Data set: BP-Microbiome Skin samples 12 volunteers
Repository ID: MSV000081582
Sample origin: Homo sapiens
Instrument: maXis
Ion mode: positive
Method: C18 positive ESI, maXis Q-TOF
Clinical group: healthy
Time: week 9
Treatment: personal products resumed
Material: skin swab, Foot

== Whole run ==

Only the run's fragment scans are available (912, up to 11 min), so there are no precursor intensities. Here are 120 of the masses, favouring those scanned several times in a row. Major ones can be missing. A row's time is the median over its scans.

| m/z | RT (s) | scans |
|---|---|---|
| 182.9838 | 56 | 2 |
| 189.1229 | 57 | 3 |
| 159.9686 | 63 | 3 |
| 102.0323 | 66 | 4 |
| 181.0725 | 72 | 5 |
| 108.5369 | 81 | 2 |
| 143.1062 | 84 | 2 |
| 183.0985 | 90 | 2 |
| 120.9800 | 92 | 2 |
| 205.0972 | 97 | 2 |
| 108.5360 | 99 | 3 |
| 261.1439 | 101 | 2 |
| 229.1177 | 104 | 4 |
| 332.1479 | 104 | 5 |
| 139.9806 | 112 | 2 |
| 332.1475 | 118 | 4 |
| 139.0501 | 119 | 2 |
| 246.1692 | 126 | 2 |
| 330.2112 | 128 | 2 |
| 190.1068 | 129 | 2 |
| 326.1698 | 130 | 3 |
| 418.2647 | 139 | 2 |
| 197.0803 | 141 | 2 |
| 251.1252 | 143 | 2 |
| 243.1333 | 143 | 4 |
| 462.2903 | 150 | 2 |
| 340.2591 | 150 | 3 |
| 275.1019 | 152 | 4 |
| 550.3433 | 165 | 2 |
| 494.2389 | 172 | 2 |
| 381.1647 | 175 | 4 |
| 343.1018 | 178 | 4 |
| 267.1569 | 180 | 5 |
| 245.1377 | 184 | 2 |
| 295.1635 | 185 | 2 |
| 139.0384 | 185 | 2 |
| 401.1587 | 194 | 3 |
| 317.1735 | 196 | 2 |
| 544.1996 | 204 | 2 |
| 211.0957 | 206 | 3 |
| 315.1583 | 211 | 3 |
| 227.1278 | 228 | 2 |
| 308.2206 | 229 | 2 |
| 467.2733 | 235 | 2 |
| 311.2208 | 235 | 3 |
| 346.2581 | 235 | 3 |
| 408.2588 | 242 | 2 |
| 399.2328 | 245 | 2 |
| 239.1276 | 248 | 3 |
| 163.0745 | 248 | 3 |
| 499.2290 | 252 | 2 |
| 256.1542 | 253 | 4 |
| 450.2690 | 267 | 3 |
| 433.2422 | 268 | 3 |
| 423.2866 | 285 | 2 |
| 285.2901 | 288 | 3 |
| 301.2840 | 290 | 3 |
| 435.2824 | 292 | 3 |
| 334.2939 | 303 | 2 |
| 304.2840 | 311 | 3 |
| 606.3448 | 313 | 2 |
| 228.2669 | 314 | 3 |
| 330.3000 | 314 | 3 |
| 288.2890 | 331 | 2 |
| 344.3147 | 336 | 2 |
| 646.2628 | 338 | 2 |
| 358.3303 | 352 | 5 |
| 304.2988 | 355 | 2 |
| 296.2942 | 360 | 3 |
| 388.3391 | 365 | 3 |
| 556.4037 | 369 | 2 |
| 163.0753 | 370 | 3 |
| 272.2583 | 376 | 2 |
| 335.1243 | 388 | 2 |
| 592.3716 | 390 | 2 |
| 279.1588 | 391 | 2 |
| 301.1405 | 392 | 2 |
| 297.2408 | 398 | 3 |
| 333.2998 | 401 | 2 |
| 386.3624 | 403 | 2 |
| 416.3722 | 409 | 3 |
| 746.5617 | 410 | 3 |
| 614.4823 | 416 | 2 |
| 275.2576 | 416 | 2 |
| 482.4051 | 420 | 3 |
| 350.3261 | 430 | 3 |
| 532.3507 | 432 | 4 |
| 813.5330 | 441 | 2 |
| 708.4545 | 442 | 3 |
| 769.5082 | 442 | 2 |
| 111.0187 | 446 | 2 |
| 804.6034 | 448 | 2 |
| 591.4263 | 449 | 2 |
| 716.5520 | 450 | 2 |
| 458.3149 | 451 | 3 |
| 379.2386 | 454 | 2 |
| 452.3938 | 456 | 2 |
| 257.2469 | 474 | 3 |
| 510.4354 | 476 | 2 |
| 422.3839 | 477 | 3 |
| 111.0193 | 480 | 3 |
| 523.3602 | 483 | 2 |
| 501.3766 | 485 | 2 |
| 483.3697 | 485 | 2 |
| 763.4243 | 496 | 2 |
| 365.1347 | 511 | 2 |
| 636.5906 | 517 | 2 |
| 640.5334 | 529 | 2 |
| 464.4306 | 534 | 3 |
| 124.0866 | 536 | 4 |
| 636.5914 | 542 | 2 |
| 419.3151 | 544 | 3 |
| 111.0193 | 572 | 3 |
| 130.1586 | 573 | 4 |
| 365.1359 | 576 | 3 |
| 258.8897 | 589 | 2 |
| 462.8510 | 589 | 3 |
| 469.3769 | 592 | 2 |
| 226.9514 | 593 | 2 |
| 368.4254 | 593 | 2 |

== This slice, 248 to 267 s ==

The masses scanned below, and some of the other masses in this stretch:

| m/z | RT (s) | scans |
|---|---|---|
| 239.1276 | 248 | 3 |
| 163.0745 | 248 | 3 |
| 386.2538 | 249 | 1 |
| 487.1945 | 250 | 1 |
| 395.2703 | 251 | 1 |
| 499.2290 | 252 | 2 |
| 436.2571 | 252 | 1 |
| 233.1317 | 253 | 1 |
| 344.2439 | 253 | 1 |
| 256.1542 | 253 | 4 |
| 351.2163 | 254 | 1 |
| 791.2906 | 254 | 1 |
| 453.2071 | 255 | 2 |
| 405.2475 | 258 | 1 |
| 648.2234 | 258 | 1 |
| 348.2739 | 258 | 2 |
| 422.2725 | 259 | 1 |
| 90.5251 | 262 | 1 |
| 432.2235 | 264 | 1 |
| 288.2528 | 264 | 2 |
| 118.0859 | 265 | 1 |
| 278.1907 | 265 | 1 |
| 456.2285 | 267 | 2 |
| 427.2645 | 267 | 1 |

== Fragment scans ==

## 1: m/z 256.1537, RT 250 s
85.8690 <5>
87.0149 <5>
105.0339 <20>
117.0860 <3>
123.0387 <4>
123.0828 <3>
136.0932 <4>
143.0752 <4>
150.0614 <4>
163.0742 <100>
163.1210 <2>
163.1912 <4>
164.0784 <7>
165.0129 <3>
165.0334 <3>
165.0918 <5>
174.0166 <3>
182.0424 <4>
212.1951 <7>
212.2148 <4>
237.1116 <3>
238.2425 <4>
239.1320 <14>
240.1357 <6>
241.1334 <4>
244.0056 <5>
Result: Ion C13H22NO4+, likely [M+NH4]+ of C13H18O4; structure open. Estimated probability 0.90. Class: Benzene and substituted derivatives. A better scan would help confirm this.
Annotated peaks: 105.0339: C7H5O+; 163.0742: C10H11O2+; 165.0918: C10H13O2+ (loss of C3H9NO2)

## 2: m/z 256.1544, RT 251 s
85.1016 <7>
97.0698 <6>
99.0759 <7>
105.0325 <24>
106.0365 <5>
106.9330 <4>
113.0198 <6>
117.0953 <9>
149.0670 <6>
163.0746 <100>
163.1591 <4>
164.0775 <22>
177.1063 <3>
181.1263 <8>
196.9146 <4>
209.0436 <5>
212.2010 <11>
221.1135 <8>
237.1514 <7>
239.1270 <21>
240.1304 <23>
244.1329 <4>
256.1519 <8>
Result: Ion C13H22NO4+, likely [M+NH4]+ of C13H18O4; structure open. Estimated probability 0.90. Class: Benzene and substituted derivatives. A better scan would help confirm this.
Annotated peaks: 85.1016: C6H13+; 105.0325: C7H5O+; 163.0746: C10H11O2+; 239.1270: C13H19O4+ (loss of NH3); 256.1519: precursor

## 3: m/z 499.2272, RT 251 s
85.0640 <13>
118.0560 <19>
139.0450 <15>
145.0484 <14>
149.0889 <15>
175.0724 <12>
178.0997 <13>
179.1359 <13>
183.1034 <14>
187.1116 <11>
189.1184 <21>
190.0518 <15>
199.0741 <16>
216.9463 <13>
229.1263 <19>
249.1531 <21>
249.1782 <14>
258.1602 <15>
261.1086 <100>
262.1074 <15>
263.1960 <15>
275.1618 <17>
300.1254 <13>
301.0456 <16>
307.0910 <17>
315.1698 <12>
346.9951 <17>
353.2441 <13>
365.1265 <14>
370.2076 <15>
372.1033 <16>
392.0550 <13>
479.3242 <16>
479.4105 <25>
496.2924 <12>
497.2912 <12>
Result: Appears at about the same time as scan 1, and the two masses fit one molecule, C13H18O4, as [M+NH4]+ there and [2M+Na]+ here. The ion is then C26H36NaO8+.

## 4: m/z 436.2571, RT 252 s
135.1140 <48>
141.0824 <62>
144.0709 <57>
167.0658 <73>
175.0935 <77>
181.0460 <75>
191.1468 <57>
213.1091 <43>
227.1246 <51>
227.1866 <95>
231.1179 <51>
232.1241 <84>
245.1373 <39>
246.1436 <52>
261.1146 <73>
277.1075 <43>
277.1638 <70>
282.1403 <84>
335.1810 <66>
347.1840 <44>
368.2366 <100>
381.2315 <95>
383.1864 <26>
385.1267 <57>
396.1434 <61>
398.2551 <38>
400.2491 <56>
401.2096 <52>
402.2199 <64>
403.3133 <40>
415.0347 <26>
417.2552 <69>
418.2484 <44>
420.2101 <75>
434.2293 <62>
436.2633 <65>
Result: Ion formula C20H38NO9+; adduct and structure open. A better scan would help confirm this. Much of the strong signal is not assigned to this ion.

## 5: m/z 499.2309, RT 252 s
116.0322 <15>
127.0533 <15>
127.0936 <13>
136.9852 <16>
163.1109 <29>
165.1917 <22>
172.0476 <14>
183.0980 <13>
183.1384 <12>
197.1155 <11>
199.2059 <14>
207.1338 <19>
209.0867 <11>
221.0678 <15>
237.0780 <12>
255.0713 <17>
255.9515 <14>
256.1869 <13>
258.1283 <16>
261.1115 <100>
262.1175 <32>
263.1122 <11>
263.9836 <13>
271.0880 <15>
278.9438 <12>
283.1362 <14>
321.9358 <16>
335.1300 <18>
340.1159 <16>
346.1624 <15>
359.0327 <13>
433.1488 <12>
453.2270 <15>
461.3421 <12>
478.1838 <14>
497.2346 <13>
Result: Comes out with scan 1, and the two masses fit one molecule, C13H18O4, as [M+NH4]+ there and [2M+Na]+ here. The ion is then C26H36NaO8+.

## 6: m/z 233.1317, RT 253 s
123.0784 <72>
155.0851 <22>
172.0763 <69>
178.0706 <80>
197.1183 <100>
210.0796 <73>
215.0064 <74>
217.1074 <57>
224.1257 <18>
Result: Best ion formula, uncertain: C18H17+. A better scan would help confirm this. Much of the strong signal is not assigned to this ion.

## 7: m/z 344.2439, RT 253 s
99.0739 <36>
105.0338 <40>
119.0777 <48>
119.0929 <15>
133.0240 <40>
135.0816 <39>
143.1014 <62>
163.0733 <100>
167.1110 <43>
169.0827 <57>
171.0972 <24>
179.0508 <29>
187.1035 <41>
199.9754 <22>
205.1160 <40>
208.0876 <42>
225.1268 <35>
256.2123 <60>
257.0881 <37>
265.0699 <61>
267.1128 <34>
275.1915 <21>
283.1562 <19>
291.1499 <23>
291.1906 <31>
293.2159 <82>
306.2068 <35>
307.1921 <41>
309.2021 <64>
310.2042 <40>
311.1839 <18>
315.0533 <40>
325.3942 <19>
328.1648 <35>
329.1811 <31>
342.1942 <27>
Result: Best ion formula, uncertain: C18H34NO5+. A better scan would help confirm this. Much of the strong signal is not assigned to this ion.

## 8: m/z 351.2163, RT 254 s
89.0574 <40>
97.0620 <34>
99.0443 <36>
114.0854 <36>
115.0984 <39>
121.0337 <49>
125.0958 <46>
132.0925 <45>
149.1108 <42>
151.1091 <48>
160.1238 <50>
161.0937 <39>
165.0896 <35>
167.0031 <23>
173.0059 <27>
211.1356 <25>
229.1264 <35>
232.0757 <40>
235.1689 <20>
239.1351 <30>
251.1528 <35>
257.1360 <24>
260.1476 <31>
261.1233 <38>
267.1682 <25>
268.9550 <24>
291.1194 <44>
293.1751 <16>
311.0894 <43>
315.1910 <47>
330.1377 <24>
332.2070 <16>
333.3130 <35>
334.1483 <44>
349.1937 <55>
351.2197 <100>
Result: Best ion formula, uncertain: C20H31O5+. This spectrum alone may not be enough to confirm it. Much of the strong signal is not assigned to this ion.

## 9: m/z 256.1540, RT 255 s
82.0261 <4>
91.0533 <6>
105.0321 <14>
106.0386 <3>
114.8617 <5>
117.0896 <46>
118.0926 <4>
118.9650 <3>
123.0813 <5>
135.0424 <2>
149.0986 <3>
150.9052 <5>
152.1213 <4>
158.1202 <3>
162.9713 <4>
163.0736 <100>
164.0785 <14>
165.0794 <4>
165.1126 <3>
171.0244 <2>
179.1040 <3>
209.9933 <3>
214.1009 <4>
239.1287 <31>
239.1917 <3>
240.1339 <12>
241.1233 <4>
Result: Ion formula C13H22NO4+; adduct and structure open. A better scan would help confirm this. Much of the strong signal is not assigned to this ion.

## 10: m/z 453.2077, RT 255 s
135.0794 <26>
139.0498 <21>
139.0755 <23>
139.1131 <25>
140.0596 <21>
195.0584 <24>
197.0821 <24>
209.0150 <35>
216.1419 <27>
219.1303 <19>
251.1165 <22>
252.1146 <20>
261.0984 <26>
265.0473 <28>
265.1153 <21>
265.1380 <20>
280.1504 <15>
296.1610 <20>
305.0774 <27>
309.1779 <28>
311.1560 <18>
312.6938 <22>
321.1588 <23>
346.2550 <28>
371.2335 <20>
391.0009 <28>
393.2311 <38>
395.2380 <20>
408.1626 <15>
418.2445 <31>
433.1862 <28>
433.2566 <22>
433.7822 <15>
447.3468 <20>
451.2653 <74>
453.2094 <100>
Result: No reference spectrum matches. No formula scored well. By mass alone: 139.1131 C9H15O+.

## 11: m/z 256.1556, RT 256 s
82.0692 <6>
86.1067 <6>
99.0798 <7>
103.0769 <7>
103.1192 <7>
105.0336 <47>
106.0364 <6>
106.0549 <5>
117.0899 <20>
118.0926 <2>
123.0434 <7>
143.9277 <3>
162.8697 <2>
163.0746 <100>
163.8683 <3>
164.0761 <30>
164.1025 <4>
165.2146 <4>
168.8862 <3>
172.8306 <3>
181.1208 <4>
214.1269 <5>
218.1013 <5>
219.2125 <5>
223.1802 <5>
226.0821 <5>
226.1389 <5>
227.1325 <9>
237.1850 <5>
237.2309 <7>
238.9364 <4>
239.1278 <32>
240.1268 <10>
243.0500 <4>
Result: Ion C13H22NO4+, likely [M+NH4]+ of C13H18O4; structure open. Estimated probability 0.88. Class: Benzene and substituted derivatives. A better scan would help confirm this.
Annotated peaks: 99.0798: C6H11O+; 105.0336: C7H5O+; 117.0899: C6H13O2+; 123.0434: C7H7O2+; 163.0746: C10H11O2+; 239.1278: C13H19O4+ (loss of NH3)

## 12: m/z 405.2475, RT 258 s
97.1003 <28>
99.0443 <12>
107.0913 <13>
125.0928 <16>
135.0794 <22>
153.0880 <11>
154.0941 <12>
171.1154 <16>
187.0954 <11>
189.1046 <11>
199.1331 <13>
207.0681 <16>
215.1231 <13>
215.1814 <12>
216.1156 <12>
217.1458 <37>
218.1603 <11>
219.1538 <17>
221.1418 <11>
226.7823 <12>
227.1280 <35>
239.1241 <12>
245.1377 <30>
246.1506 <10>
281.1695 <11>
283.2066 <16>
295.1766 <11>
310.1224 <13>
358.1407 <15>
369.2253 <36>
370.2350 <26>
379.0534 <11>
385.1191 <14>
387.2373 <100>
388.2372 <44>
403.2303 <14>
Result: Best ion formula, uncertain: C21H35F2O5+. A better scan would help confirm this. Estimated probability 0.70.
Ranked candidates for C21H34F2O5 [M+H]+: cobiprostone, CCC(C)CC(F)(F)C1(O)CCC2C(CC(=O)C2CCCCCCC(=O)O)O1: 0.31; none of these: 0.69
Annotated peaks: 97.1003: C7H13+; 99.0443: C5H7O2+; 135.0794: C9H11O+; 171.1154: C13H15+; 187.0954: C9H15O4+; 199.1331: C11H19O3+; 215.1814: C13H24FO+; 245.1377: C12H21O5+; 369.2253: C21H31F2O3+ (loss of 2 H2O); 387.2373: C21H33F2O4+ (loss of H2O)

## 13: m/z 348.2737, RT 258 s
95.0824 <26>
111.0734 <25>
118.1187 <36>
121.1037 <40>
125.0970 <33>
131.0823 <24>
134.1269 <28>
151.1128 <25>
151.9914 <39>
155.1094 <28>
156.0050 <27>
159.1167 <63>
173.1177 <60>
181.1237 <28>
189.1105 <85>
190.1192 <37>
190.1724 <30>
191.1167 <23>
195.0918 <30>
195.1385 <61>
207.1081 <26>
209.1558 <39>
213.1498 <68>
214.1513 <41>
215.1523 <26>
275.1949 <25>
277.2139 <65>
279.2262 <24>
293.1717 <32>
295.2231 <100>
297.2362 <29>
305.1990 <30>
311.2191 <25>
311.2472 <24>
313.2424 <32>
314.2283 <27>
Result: Best ion formula, uncertain: C18H38NO5+. A better scan would help confirm this. Much of the strong signal is not assigned to this ion.

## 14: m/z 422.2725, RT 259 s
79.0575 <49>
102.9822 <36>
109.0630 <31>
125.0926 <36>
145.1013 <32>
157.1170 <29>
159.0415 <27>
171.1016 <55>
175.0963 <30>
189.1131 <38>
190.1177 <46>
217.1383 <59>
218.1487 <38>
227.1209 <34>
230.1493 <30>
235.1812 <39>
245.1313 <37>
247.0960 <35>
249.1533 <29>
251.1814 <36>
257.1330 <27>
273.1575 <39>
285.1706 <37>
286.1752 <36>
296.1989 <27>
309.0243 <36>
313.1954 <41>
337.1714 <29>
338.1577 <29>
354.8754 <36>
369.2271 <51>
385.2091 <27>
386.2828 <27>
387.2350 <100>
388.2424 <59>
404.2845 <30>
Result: Best ion formula, uncertain: C21H38F2NO5+. A better scan would help confirm this. Estimated probability 0.72.
Annotated peaks: 102.9822: C3FO3+; 171.1016: C9H15O3+; 175.0963: C8H15O4+; 189.1131: C9H17O4+; 227.1209: C16H16F+; 247.0960: C11H16FO5+; 251.1814: C13H25F2O2+; 285.1706: C15H25O5+; 313.1954: C18H27F2O2+; 387.2350: C21H33F2O4+ (loss of H2O + NH3)

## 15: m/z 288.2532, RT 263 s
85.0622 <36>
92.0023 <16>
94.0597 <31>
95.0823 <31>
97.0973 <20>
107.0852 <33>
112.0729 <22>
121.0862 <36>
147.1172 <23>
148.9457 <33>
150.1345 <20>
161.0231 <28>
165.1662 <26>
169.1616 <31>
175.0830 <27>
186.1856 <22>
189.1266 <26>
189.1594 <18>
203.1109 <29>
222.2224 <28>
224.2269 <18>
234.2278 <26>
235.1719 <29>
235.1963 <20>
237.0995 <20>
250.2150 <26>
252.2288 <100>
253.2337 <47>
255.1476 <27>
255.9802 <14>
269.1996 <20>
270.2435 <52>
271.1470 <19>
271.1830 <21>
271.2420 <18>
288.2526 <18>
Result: Best ion formula, uncertain: C16H34NO3+. Much of the strong signal is not assigned to this ion.

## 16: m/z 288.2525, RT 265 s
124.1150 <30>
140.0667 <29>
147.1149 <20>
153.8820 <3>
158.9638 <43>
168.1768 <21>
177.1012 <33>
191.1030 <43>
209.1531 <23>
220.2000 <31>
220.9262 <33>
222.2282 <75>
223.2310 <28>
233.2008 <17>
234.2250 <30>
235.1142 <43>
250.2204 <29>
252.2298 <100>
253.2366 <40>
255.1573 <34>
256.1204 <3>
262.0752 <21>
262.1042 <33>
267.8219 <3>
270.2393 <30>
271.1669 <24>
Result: Best ion formula, uncertain: C16H34NO3+. Much of the strong signal is not assigned to this ion.

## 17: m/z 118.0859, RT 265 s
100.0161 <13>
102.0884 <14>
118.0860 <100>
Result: Best ion formula, uncertain: C5H12NO2+. A better scan would help confirm this.

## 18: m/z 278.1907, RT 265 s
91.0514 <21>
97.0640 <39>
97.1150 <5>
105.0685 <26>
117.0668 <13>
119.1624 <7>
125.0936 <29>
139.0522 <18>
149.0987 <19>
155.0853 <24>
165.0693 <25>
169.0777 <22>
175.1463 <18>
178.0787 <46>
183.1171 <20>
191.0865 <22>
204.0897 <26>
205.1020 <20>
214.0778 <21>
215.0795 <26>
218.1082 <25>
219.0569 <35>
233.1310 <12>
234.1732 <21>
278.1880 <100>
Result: Ion formula C20H24N+; adduct and structure open.

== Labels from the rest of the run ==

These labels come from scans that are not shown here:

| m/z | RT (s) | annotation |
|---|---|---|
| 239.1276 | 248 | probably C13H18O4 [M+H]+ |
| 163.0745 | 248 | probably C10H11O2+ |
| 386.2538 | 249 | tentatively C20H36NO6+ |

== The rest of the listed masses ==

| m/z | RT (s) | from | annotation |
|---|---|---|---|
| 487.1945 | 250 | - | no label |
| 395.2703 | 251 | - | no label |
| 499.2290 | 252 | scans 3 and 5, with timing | probably [2M+Na]+ of the molecule that gives 256.1542 (C13H18O4) |
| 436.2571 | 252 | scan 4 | probably C20H38NO9+ (the spectrum may be mixed) |
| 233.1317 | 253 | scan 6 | tentatively C18H17+ (the spectrum may be mixed) |
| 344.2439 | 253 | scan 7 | tentatively C18H34NO5+ (the spectrum may be mixed) |
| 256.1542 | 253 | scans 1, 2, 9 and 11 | probably C13H18O4 [M+NH4]+ |
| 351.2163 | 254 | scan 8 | tentatively C20H31O5+ (the spectrum may be mixed) |
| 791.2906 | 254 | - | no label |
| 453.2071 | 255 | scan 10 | no label |
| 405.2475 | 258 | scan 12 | tentatively C21H35F2O5+ |
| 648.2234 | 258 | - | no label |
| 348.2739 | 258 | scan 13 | tentatively C18H38NO5+ (the spectrum may be mixed) |
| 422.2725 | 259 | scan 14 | tentatively C21H38F2NO5+ |
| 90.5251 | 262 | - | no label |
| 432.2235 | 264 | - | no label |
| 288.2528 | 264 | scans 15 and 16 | tentatively C16H34NO3+ (the spectrum may be mixed) |
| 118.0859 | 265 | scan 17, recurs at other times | tentatively C5H12NO2+ (perhaps background, or a peak's tail) |
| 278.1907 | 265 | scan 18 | probably C20H24N+ |
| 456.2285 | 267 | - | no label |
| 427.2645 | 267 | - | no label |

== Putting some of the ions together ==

- At 253 s, 2 masses probably come from one molecule, C13H18O4: 256.1542 [M+NH4]+ and 499.2290 [2M+Na]+.